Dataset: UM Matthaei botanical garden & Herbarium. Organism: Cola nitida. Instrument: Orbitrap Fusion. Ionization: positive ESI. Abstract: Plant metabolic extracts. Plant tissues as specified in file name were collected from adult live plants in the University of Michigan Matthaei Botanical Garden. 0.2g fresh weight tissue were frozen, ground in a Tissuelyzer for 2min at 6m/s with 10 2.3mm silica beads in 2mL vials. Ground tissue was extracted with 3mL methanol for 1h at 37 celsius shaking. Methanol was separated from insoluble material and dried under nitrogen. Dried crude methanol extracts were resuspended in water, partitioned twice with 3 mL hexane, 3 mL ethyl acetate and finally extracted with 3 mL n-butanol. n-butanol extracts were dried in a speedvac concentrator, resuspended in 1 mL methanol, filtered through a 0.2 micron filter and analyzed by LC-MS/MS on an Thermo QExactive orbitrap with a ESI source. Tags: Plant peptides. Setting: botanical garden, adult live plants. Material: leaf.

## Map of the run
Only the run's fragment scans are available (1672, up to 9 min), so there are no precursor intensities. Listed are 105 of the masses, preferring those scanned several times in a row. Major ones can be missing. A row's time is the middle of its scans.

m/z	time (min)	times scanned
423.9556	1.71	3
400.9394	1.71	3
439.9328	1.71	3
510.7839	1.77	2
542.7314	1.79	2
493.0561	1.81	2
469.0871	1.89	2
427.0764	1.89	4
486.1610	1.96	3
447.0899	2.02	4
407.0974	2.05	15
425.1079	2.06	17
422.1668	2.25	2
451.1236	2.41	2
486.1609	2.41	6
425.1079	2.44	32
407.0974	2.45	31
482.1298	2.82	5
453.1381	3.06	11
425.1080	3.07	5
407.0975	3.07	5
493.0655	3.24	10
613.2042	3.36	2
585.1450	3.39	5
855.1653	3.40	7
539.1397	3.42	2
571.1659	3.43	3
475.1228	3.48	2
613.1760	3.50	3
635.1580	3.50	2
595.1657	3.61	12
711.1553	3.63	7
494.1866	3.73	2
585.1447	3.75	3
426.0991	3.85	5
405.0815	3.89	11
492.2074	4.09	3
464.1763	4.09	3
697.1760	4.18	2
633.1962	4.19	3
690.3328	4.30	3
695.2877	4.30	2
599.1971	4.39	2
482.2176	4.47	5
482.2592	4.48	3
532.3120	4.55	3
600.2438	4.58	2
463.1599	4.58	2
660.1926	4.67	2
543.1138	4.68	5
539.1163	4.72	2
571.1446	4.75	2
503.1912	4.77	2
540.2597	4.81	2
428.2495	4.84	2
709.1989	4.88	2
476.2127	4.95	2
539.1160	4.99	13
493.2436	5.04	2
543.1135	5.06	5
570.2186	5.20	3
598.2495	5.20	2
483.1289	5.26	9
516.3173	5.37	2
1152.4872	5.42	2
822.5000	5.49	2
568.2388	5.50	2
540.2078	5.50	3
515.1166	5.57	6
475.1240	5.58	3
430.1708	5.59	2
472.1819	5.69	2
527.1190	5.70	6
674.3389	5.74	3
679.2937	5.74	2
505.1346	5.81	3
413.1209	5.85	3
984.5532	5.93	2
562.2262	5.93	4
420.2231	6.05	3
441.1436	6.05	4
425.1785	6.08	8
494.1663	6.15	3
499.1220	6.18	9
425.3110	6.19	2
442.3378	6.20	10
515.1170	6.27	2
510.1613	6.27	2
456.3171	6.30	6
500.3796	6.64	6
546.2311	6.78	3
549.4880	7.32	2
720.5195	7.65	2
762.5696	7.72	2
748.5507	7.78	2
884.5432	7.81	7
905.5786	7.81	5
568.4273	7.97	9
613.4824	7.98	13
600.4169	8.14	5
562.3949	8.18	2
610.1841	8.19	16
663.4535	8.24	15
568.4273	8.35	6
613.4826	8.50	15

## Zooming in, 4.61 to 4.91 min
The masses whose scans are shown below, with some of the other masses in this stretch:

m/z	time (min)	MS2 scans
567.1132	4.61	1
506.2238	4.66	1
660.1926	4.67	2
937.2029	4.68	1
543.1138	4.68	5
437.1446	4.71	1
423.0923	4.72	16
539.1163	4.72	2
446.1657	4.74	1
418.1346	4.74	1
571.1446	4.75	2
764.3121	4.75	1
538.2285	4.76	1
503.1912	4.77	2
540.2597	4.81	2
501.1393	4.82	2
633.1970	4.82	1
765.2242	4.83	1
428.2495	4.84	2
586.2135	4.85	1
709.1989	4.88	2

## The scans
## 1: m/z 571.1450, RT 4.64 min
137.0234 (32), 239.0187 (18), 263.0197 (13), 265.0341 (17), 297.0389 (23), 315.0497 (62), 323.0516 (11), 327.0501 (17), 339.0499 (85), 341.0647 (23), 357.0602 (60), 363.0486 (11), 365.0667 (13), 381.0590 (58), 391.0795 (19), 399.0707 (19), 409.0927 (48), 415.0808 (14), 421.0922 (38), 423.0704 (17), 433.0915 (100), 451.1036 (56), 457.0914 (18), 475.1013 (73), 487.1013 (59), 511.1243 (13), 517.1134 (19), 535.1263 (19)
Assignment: Ion C28H27O13+, likely [M+H]+ of C28H26O13; structure open.
Fragment ions: 137.0234 = C7H5O3+ | 239.0187 = C10H7O7+ | 263.0197 = C12H7O7+ | 265.0341 = C12H9O7+ | 297.0389 = C16H9O6+ | 315.0497 = C16H11O7+ | 327.0501 = C17H11O7+ | 339.0499 = C18H11O7+ | 357.0602 = C18H13O8+ | 365.0667 = C20H13O7+ | 399.0707 = C20H15O9+ (loss of C8H12O4) | 409.0927 = C22H17O8+ (loss of C6H10O5) | 421.0922 = C23H17O8+ (loss of C5H10O5) | 423.0704 = C22H15O9+ (loss of C6H12O4) | 433.0915 = C24H17O8+ (loss of C4H10O5) | 451.1036 = C24H19O9+ (loss of C4H8O4) | 457.0914 = C26H17O8+ | 511.1243 = C26H23O11+ (loss of C2H4O2) | 517.1134 = C28H21O10+ (loss of 3 H2O)

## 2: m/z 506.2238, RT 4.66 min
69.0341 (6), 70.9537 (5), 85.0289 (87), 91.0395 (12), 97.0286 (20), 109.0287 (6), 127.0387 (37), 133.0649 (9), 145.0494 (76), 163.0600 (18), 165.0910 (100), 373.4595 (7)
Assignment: Ion C22H36NO12+, likely [M+NH4]+ of C22H32O12; structure open.
Chance of each structure for C22H32O12 [M+NH4]+: 0.48 Eugenol gentiobioside, C=CCc1ccc(OC2OC(COC3OC(CO)C(O)C(O)C3O)C(O)C(O)C2O)c(OC)c1 | 0.52 not listed
Fragment ions: 69.0341 = C4H5O+ | 85.0289 = C4H5O2+ | 91.0395 = C3H7O3+ | 97.0286 = C5H5O2+ | 109.0287 = C6H5O2+ | 127.0387 = C6H7O3+ | 133.0649 = C9H9O+ | 145.0494 = C6H9O4+ | 163.0600 = C6H11O5+ | 165.0910 = C10H13O2+

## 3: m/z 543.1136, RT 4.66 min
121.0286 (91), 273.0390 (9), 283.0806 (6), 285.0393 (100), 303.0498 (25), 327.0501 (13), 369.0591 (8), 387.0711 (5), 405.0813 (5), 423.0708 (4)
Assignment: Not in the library, but it fragments like 3-[2-O-(4-Hydroxybenzoyl)-beta-D-glucopyranosyl]-2,4,4',6-tetrahydroxybenzophenone (O=C(OC1C(c2c(O)cc(O)c(C(=O)c3ccc(O)cc3)c2O)OC(CO)C(O)C1O)c1ccc(O)cc1) offset by +13.9793 = +O -H2. Likely C26H22O13, observed as [M+H]+. Probably CH2 oxidized to a carbonyl; the site is not known. Treat the relationship as a lead only.
Fragment ions: 121.0286 = C7H5O2+ | 273.0390 = C14H9O6+ | 285.0393 = C15H9O6+ | 303.0498 = C15H11O7+ | 327.0501 = C17H11O7+ | 387.0711 = C19H15O9+ (loss of C7H8O4) | 405.0813 = C19H17O10+ (loss of C7H6O3) | 423.0708 = C22H15O9+ (loss of C4H8O4)

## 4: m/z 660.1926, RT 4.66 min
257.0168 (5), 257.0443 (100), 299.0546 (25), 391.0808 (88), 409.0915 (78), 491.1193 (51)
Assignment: Ion C31H34NO15+, likely [M+NH4]+ of C31H30O15; structure open. A better scan would help confirm this.
Fragment ions: 257.0443 = C14H9O5+ | 299.0546 = C16H11O6+ | 391.0808 = C22H15O7+ | 409.0915 = C22H17O8+ | 491.1193 = C23H23O12+ (loss of C8H11NO3)

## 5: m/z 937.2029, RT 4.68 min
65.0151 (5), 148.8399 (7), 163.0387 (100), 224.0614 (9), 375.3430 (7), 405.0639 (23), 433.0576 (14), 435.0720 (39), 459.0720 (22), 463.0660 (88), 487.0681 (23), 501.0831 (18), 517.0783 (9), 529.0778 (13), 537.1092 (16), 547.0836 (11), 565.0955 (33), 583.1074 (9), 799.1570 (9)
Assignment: Ion formula probably C42H42NaO23+. This ion alone may not settle the call.
Fragment ions: 163.0387 = C9H7O3+ | 405.0639 = C13H18NaO13+ | 435.0720 = C23H15O9+ | 459.0720 = C25H15O9+ | 463.0660 = C24H15O10+ | 487.0681 = C26H15O10+ | 501.0831 = C27H17O10+ | 517.0783 = C27H17O11+ | 529.0778 = C28H17O11+ | 537.1092 = C20H25O17+ | 565.0955 = C26H22NaO13+

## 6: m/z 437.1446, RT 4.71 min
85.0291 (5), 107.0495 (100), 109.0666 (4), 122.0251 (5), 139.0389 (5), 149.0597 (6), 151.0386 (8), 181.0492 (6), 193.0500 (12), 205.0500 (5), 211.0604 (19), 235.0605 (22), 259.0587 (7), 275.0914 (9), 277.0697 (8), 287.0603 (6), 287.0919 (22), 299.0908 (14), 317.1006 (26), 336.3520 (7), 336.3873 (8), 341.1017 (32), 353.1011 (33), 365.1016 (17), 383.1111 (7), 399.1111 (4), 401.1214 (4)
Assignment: [M+H]+ of C21H24O10; probably Nothofagin, O=C(CCc1ccc(O)cc1)c1c(O)cc(O)c(C2OC(CO)C(O)C(O)C2O)c1O or a near isomer. Likely class: Linear 1,3-diarylpropanoids.
Chance of each structure for C21H24O10 [M+H]+: 0.47 Nothofagin, O=C(CCc1ccc(O)cc1)c1c(O)cc(O)c(C2OC(CO)C(O)C(O)C2O)c1O | 0.03 Phloridzin, O=C(CCc1ccc(O)cc1)c1c(O)cc(O)cc1OC1OC(CO)C(O)C(O)C1O | 0.50 not listed
Fragment ions: 85.0291 = C4H5O2+ | 107.0495 = C7H7O+ | 139.0389 = C7H7O3+ | 149.0597 = C9H9O2+ | 151.0386 = C8H7O3+ | 181.0492 = C9H9O4+ | 193.0500 = C10H9O4+ | 205.0500 = C11H9O4+ | 211.0604 = C10H11O5+ | 235.0605 = C12H11O5+ | 275.0914 = C15H15O5+ (loss of C6H10O5) | 287.0919 = C16H15O5+ (loss of C5H10O5) | 341.1017 = C19H17O6+ | 365.1016 = C21H17O6+

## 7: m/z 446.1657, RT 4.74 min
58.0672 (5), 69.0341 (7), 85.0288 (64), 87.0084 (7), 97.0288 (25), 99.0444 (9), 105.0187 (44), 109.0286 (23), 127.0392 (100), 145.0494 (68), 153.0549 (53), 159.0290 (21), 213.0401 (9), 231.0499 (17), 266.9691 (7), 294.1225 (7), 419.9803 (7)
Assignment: Ion C19H28NO11+, likely [M+NH4]+ of C19H24O11; structure open. Likely class: Organooxygen compounds.
Chance of each structure for C19H24O11 [M+NH4]+: 0.11 C=CCc1cc(OC)c(O)c(OC2OC(COC(=O)CC(=O)O)C(O)C(O)C2O)c1 (in silico) | 0.89 not listed
Fragment ions: 69.0341 = C4H5O+ | 85.0288 = C4H5O2+ | 87.0084 = C3H3O3+ | 97.0288 = C5H5O2+ | 99.0444 = C5H7O2+ | 105.0187 = C3H5O4+ | 109.0286 = C6H5O2+ | 127.0392 = C6H7O3+ | 145.0494 = C6H9O4+ | 153.0549 = C8H9O3+ | 159.0290 = C6H7O5+ | 213.0401 = C9H9O6+ | 231.0499 = C9H11O7+

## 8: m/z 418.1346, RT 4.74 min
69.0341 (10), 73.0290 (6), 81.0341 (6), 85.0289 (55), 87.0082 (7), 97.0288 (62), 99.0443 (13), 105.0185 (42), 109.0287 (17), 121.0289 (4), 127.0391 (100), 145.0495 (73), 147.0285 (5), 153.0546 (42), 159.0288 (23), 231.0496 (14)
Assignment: Ion C17H24NO11+, likely [M+NH4]+ of C17H20O11; structure open. Likely class: Organooxygen compounds.
Chance of each structure for C17H20O11 [M+NH4]+: 0.11 COC(=O)c1ccccc1OC1OC(COC(=O)CC(=O)O)C(O)C(O)C1O (in silico) | 0.89 not listed
Fragment ions: 69.0341 = C4H5O+ | 73.0290 = C3H5O2+ | 81.0341 = C5H5O+ | 85.0289 = C4H5O2+ | 87.0082 = C3H3O3+ | 97.0288 = C5H5O2+ | 99.0443 = C5H7O2+ | 105.0185 = C3H5O4+ | 109.0287 = C6H5O2+ | 121.0289 = C7H5O2+ | 127.0391 = C6H7O3+ | 145.0495 = C6H9O4+ | 147.0285 = C5H7O5+ | 153.0546 = C8H9O3+ | 159.0288 = C6H7O5+ | 231.0496 = C9H11O7+ (loss of C8H13NO4)

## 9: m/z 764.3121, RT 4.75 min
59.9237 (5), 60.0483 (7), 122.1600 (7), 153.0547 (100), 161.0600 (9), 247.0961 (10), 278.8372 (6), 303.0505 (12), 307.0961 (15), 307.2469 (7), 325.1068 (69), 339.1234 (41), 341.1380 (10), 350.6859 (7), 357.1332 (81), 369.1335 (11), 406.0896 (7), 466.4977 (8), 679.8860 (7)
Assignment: Ion C37H50NO16+, likely [M+NH4]+ of C37H46O16; structure open.
Chance of each structure for C37H46O16 [M+NH4]+: 0.12 COc1cc(C(O)C(CO)Oc2c(OC)cc(C3Oc4c(OC)cc(C=CCO)cc4C3COC3OC(CO)C(O)C(O)C3O)cc2OC)ccc1O | 0.03 COc1cc(C(O)C(CO)Oc2c(OC)cc(C3Oc4c(OC)cc(C=CCO)cc4C3CO)cc2OC)ccc1OC1OC(CO)C(O)C(O)C1O (in silico) | 0.85 not listed
Fragment ions: 153.0547 = C8H9O3+ | 161.0600 = C10H9O2+ | 247.0961 = C14H15O4+ | 303.0505 = C15H11O7+ | 307.0961 = C19H15O4+ | 325.1068 = C19H17O5+ | 339.1234 = C20H19O5+ | 341.1380 = C20H21O5+ | 357.1332 = C20H21O6+ | 369.1335 = C21H21O6+

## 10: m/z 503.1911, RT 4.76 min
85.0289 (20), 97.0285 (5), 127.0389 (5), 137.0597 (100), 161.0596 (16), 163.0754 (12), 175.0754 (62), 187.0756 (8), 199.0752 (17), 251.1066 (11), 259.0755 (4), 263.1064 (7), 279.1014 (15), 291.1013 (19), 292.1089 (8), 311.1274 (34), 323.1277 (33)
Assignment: Composition C26H31O10+; not identified further.
Fragment ions: 85.0289 = C4H5O2+ | 97.0285 = C5H5O2+ | 127.0389 = C6H7O3+ | 137.0597 = C8H9O2+ | 161.0596 = C10H9O2+ | 163.0754 = C10H11O2+ | 175.0754 = C11H11O2+ | 187.0756 = C12H11O2+ | 199.0752 = C13H11O2+ | 251.1066 = C17H15O2+ | 259.0755 = C18H11O2+ | 263.1064 = C18H15O2+ | 279.1014 = C18H15O3+ | 291.1013 = C19H15O3+ | 311.1274 = C19H19O4+ (loss of C7H12O6) | 323.1277 = C20H19O4+ (loss of C6H12O6)

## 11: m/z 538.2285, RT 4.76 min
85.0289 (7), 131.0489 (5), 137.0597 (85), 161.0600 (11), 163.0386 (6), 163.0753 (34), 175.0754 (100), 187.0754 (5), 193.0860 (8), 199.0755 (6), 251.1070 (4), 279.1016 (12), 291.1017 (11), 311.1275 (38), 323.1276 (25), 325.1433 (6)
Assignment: Tentatively COc1cc(C2Oc3c(OC)cc(C=CCO)cc3C2COC2OC(CO)C(O)C(O)C2O)ccc1O or a related isomer (C26H32O11, [M+NH4]+). Likely class: 2-arylbenzofuran flavonoids.
Fragment ions: 85.0289 = C4H5O2+ | 131.0489 = C9H7O+ | 137.0597 = C8H9O2+ | 161.0600 = C10H9O2+ | 163.0386 = C9H7O3+ | 163.0753 = C10H11O2+ | 175.0754 = C11H11O2+ | 187.0754 = C12H11O2+ | 193.0860 = C11H13O3+ | 199.0755 = C13H11O2+ | 251.1070 = C17H15O2+ | 279.1016 = C18H15O3+ | 291.1017 = C19H15O3+ | 311.1275 = C19H19O4+ | 325.1433 = C20H21O4+

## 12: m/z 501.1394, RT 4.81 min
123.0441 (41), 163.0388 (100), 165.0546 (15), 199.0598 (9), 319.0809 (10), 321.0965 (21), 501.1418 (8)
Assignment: Composition C25H25O11+; not identified further.
Fragment ions: 123.0441 = C7H7O2+ | 163.0388 = C9H7O3+ | 165.0546 = C9H9O3+ | 199.0598 = C9H11O5+ | 319.0809 = C16H15O7+ (loss of C9H10O4) | 321.0965 = C16H17O7+ (loss of C9H8O4) | 501.1418 = C25H25O11+ precursor

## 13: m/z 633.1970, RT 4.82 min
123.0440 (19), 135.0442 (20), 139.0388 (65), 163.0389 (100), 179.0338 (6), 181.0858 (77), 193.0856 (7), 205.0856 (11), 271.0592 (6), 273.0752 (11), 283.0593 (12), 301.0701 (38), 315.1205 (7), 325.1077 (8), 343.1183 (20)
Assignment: Ion C34H33O12+, likely [M+H]+ of C34H32O12; structure open.
Fragment ions: 123.0440 = C7H7O2+ | 135.0442 = C8H7O2+ | 139.0388 = C7H7O3+ | 163.0389 = C9H7O3+ | 179.0338 = C9H7O4+ | 181.0858 = C10H13O3+ | 193.0856 = C11H13O3+ | 205.0856 = C12H13O3+ | 273.0752 = C15H13O5+ | 301.0701 = C16H13O6+ | 325.1077 = C19H17O5+ | 343.1183 = C19H19O6+

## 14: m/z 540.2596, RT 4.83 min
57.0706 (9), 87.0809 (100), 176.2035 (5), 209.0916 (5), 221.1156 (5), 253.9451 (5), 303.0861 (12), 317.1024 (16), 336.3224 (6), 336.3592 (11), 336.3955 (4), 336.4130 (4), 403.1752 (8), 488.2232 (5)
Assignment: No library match. Formula candidates: C30H38NO8+, score 0.51. If C30H38NO8+: fragments: 403.1752 C22H27O7+, 317.1024 C17H17O6+, 303.0861 C16H15O6+, 87.0809 C5H11O+, 57.0706 C4H9+.

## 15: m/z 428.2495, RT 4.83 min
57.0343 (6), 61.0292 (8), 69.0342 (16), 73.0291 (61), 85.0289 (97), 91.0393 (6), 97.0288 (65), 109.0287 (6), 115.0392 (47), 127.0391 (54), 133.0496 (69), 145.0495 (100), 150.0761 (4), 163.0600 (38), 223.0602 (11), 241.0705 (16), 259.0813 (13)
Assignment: Ion C18H38NO10+, likely [M+NH4]+ of C18H34O10; structure open. Likely class: Fatty Acyls.
Fragment ions: 57.0343 = C3H5O+ | 61.0292 = C2H5O2+ | 69.0342 = C4H5O+ | 73.0291 = C3H5O2+ | 85.0289 = C4H5O2+ | 91.0393 = C3H7O3+ | 97.0288 = C5H5O2+ | 109.0287 = C6H5O2+ | 115.0392 = C5H7O3+ | 127.0391 = C6H7O3+ | 133.0496 = C5H9O4+ | 145.0495 = C6H9O4+ | 150.0761 = C5H12NO4+ | 163.0600 = C6H11O5+ | 223.0602 = C11H11O5+

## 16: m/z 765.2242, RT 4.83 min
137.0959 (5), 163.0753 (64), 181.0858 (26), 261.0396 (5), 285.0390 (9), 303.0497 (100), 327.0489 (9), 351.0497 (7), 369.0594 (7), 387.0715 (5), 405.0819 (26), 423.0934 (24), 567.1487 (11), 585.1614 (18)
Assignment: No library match. Formula: undetermined. Neutral losses: C6H12O6 to 585.1614. Small ions: 137.0959 C9H13O+.

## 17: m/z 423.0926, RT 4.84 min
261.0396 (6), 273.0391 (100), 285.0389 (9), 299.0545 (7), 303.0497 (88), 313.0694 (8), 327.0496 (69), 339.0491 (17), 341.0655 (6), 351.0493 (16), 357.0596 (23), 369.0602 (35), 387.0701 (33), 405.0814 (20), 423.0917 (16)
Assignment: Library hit: Mangiferin; C19H18O11; [M+H]+; O=c1c2cc(O)c(O)cc2oc2cc(O)c(C3OC(CO)C(O)C(O)C3O)c(O)c12. Belongs to Organoheterocyclic compounds / Benzopyrans.
Fragment ions: 261.0396 = C13H9O6+ (piece *c1c(O)cc2oc3cc(O)c(O)cc3c(=O)c2c1O) | 273.0391 = C14H9O6+ (loss of C5H10O5) | 285.0389 = C15H9O6+ (loss of C4H10O5) | 299.0545 = C16H11O6+ (loss of C3H8O5) | 303.0497 = C15H11O7+ (loss of C4H8O4) | 327.0496 = C17H11O7+ | 341.0655 = C18H13O7+ | 369.0602 = C19H13O8+ (loss of 3 H2O) | 405.0814 = C19H17O10+ (loss of H2O) | 423.0917 = C19H19O11+ precursor

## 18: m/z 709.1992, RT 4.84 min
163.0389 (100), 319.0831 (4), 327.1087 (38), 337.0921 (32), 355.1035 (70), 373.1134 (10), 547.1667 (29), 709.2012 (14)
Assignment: Ion formula probably C32H37O18+. A better scan would help confirm this.
Fragment ions: 163.0389 = C9H7O3+ | 327.1087 = C15H19O8+ | 337.0921 = C16H17O8+ | 355.1035 = C16H19O9+ | 373.1134 = C16H21O10+ | 547.1667 = C23H31O15+ (loss of C9H6O3) | 709.2012 = C32H37O18+ precursor

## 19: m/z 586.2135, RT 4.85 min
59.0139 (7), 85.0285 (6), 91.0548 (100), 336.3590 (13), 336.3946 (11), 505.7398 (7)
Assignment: Ion formula probably C26H36NO14+.
Chance of each structure for C26H32O14 [M+NH4]+: 0.10 O=C(OCc1ccccc1)c1cccc(OC2OC(CO)C(O)C(O)C2O)c1OC1OC(CO)C(O)C(O)C1O | 0.05 O=C(OCc1ccccc1)c1c(OC2OC(CO)C(O)C(O)C2O)cccc1OC1OC(CO)C(O)C(O)C1O | 0.85 not listed
Fragment ions: 85.0285 = C4H5O2+ | 91.0548 = C7H7+

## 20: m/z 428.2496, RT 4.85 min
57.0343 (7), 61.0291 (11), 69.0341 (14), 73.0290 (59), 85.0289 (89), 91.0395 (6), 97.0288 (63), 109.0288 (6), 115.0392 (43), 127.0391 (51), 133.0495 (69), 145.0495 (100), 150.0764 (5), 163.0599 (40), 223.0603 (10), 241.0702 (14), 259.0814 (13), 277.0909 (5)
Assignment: Ion C18H38NO10+, likely [M+NH4]+ of C18H34O10; structure open. Likely class: Fatty Acyls.
Fragment ions: 57.0343 = C3H5O+ | 61.0291 = C2H5O2+ | 69.0341 = C4H5O+ | 73.0290 = C3H5O2+ | 85.0289 = C4H5O2+ | 91.0395 = C3H7O3+ | 97.0288 = C5H5O2+ | 109.0288 = C6H5O2+ | 115.0392 = C5H7O3+ | 127.0391 = C6H7O3+ | 133.0495 = C5H9O4+ | 145.0495 = C6H9O4+ | 150.0764 = C5H12NO4+ | 163.0599 = C6H11O5+ | 223.0603 = C11H11O5+

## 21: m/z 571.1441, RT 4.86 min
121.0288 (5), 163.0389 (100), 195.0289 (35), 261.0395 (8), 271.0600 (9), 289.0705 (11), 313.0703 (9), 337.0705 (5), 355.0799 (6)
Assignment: Level 3: related to the [M+H]+ ion of 3-[2-O-(4-Hydroxybenzoyl)-beta-D-glucopyranosyl]-2,4,4',6-tetrahydroxybenzophenone, O=C(OC1C(c2c(O)cc(O)c(C(=O)c3ccc(O)cc3)c2O)OC(CO)C(O)C1O)c1ccc(O)cc1, with +C2H2O (+42.0106 Da). So [M+H]+ of C28H26O13. Treat the relationship as a lead only.
Fragment ions: 121.0288 = C7H5O2+ | 163.0389 = C9H7O3+ | 195.0289 = C9H7O5+ | 261.0395 = C13H9O6+ | 271.0600 = C15H11O5+ | 289.0705 = C15H13O6+ | 313.0703 = C17H13O6+ | 337.0705 = C19H13O6+

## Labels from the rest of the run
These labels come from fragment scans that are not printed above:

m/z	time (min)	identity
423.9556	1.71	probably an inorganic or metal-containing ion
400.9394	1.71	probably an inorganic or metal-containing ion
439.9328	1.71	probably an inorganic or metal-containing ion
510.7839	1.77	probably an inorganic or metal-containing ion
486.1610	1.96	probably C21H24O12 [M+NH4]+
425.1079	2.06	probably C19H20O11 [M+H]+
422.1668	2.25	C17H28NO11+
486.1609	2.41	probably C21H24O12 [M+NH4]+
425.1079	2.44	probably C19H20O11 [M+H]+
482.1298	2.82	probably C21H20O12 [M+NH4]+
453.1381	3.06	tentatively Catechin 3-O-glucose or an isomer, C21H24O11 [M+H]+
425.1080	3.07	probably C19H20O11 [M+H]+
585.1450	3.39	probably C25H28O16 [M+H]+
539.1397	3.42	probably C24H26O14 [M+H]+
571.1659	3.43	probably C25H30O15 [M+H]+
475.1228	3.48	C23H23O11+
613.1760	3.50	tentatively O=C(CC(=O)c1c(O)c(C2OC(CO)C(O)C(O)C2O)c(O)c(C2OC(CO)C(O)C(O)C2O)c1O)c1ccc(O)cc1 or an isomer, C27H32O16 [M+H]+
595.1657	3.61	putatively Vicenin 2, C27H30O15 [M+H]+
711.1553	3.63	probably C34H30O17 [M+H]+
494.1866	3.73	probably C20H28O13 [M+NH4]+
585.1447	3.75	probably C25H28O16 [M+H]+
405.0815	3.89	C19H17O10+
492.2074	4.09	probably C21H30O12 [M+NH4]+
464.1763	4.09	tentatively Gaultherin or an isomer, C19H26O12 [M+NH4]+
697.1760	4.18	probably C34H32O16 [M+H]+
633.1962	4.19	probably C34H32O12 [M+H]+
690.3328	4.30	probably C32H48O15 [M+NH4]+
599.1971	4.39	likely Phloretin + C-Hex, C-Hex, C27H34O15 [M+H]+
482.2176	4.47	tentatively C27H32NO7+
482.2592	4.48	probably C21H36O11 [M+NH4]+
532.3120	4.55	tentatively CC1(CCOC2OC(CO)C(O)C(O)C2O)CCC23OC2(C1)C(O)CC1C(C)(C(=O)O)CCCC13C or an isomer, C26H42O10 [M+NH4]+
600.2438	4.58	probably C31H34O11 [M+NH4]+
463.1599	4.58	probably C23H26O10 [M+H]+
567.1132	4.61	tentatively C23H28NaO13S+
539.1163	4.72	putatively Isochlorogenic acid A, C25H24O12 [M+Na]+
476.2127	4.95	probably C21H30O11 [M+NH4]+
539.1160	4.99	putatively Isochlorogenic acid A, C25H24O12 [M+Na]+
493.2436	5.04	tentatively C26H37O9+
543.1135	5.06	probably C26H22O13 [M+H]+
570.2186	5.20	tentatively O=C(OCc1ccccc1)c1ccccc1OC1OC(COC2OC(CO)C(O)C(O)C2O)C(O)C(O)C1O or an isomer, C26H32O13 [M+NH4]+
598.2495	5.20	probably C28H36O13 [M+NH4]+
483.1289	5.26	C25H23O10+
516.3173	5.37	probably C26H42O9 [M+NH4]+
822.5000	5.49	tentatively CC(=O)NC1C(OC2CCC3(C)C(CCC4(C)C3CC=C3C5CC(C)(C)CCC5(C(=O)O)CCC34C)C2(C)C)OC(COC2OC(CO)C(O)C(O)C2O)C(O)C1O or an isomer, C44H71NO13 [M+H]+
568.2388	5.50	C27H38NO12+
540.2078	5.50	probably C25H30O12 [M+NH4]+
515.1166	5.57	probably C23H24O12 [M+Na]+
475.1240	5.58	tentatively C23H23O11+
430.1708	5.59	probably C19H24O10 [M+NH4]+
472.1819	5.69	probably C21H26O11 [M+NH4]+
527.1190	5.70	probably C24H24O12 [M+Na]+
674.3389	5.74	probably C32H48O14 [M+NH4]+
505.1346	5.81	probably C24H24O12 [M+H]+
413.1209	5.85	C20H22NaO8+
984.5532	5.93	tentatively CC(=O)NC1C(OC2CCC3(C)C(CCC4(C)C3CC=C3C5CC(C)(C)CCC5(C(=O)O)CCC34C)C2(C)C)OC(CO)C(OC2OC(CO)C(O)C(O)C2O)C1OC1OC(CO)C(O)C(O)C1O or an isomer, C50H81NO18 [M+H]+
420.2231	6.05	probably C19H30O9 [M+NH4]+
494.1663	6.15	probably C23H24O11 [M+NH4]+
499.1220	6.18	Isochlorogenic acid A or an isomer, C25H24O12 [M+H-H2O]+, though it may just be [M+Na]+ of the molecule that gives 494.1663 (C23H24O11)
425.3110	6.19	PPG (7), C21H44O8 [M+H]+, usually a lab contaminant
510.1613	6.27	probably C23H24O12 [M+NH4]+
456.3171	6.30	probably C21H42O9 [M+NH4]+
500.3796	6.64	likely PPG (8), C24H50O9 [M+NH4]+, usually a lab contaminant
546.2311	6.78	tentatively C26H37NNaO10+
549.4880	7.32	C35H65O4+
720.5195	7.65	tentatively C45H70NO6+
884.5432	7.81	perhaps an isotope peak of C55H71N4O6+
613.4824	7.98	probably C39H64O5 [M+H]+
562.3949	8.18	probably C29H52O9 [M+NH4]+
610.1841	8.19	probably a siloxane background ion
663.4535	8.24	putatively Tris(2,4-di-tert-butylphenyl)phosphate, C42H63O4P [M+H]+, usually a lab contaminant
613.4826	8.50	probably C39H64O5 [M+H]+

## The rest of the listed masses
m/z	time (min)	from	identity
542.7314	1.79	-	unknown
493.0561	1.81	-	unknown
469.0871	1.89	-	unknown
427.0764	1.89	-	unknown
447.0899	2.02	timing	probably [M+Na]+ of the molecule that gives 425.1079 (C19H20O11)
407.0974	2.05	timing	probably [M+H-H2O]+ of the molecule that gives 425.1079 (C19H20O11)
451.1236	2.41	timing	probably [M+H-H2O]+ of the molecule that gives 486.1609 (C21H24O12)
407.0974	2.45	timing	probably [M+H-H2O]+ of the molecule that gives 425.1079 (C19H20O11)
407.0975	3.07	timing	probably [M+H-H2O]+ of the molecule that gives 425.1080 (C19H20O11)
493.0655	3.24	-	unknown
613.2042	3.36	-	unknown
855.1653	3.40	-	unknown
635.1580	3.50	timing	probably [M+Na]+ of the molecule that gives 613.1760 (C27H32O16)
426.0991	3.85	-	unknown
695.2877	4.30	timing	probably [M+Na]+ of the molecule that gives 690.3328 (C32H48O15)
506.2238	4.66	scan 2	probably C22H32O12 [M+NH4]+
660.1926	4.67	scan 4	probably C31H30O15 [M+NH4]+
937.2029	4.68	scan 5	tentatively C42H42NaO23+
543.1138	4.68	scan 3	probably C26H22O13 [M+H]+
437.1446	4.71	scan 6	likely Nothofagin or an isomer, C21H24O10 [M+H]+
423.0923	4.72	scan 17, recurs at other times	putatively Mangiferin, C19H18O11 [M+H]+ (perhaps background, or a peak's tail)
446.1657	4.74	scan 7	probably C19H24O11 [M+NH4]+
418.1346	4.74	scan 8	probably C17H20O11 [M+NH4]+
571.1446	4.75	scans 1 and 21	probably C28H26O13 [M+H]+
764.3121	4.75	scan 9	probably C37H46O16 [M+NH4]+
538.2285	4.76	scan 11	tentatively COc1cc(C2Oc3c(OC)cc(C=CCO)cc3C2COC2OC(CO)C(O)C(O)C2O)ccc1O or an isomer, C26H32O11 [M+NH4]+
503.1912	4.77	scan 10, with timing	probably [M+H-H2O]+ of the molecule that gives 538.2285 (C26H32O11)
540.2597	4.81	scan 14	unknown
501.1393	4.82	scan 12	C25H25O11+
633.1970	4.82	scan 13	probably C34H32O12 [M+H]+
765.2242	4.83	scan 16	unknown
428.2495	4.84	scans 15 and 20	probably C18H34O10 [M+NH4]+
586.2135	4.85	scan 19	tentatively C26H36NO14+
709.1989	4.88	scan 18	tentatively C32H37O18+
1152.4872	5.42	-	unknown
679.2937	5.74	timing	probably [M+Na]+ of the molecule that gives 674.3389 (C32H48O14)
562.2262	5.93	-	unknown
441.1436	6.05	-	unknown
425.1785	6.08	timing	probably [M+Na]+ of the molecule that gives 420.2231 (C19H30O9)
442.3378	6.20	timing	probably [M+NH4]+ of the molecule that gives 425.3110 (PPG (7)), usually a lab contaminant
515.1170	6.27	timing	probably [M+Na]+ of the molecule that gives 510.1613 (C23H24O12)
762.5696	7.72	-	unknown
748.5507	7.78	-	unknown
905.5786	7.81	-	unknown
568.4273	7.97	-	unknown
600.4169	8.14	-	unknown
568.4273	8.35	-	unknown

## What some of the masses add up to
- At 2.06 min, 3 masses probably come from one molecule, C19H20O11: 425.1079 [M+H]+, 447.0899 [M+Na]+ and 407.0974 [M+H-H2O]+.
- At 2.41 min, 2 masses probably come from one molecule, C21H24O12: 486.1609 [M+NH4]+ and 451.1236 [M+H-H2O]+.
- At 2.44 min, 2 masses probably come from one molecule, C19H20O11: 425.1079 [M+H]+ and 407.0974 [M+H-H2O]+.
- At 3.07 min, 2 masses probably come from one molecule, C19H20O11: 425.1080 [M+H]+ and 407.0975 [M+H-H2O]+.
- At 3.50 min, 2 masses probably come from one molecule, tentatively O=C(CC(=O)c1c(O)c(C2OC(CO)C(O)C(O)C2O)c(O)c(C2OC(CO)C(O)C(O)C2O)c1O)c1ccc(O)cc1 or an isomer (C27H32O16): 613.1760 [M+H]+ and 635.1580 [M+Na]+.
- At 4.30 min, 2 masses probably come from one molecule, C32H48O15: 690.3328 [M+NH4]+ and 695.2877 [M+Na]+.
- At 4.76 min, 2 masses probably come from one molecule, tentatively COc1cc(C2Oc3c(OC)cc(C=CCO)cc3C2COC2OC(CO)C(O)C(O)C2O)ccc1O or an isomer (C26H32O11): 538.2285 [M+NH4]+ and 503.1912 [M+H-H2O]+.
- At 5.74 min, 2 masses probably come from one molecule, C32H48O14: 674.3389 [M+NH4]+ and 679.2937 [M+Na]+.
- At 6.05 min, 2 masses probably come from one molecule, C19H30O9: 420.2231 [M+NH4]+ and 425.1785 [M+Na]+.
- At 6.19 min, 2 masses probably come from one molecule, PPG (7) (C21H44O8), usually a lab contaminant: 425.3110 [M+H]+ and 442.3378 [M+NH4]+.
- At 6.27 min, 2 masses probably come from one molecule, C23H24O12: 510.1613 [M+NH4]+ and 515.1170 [M+Na]+.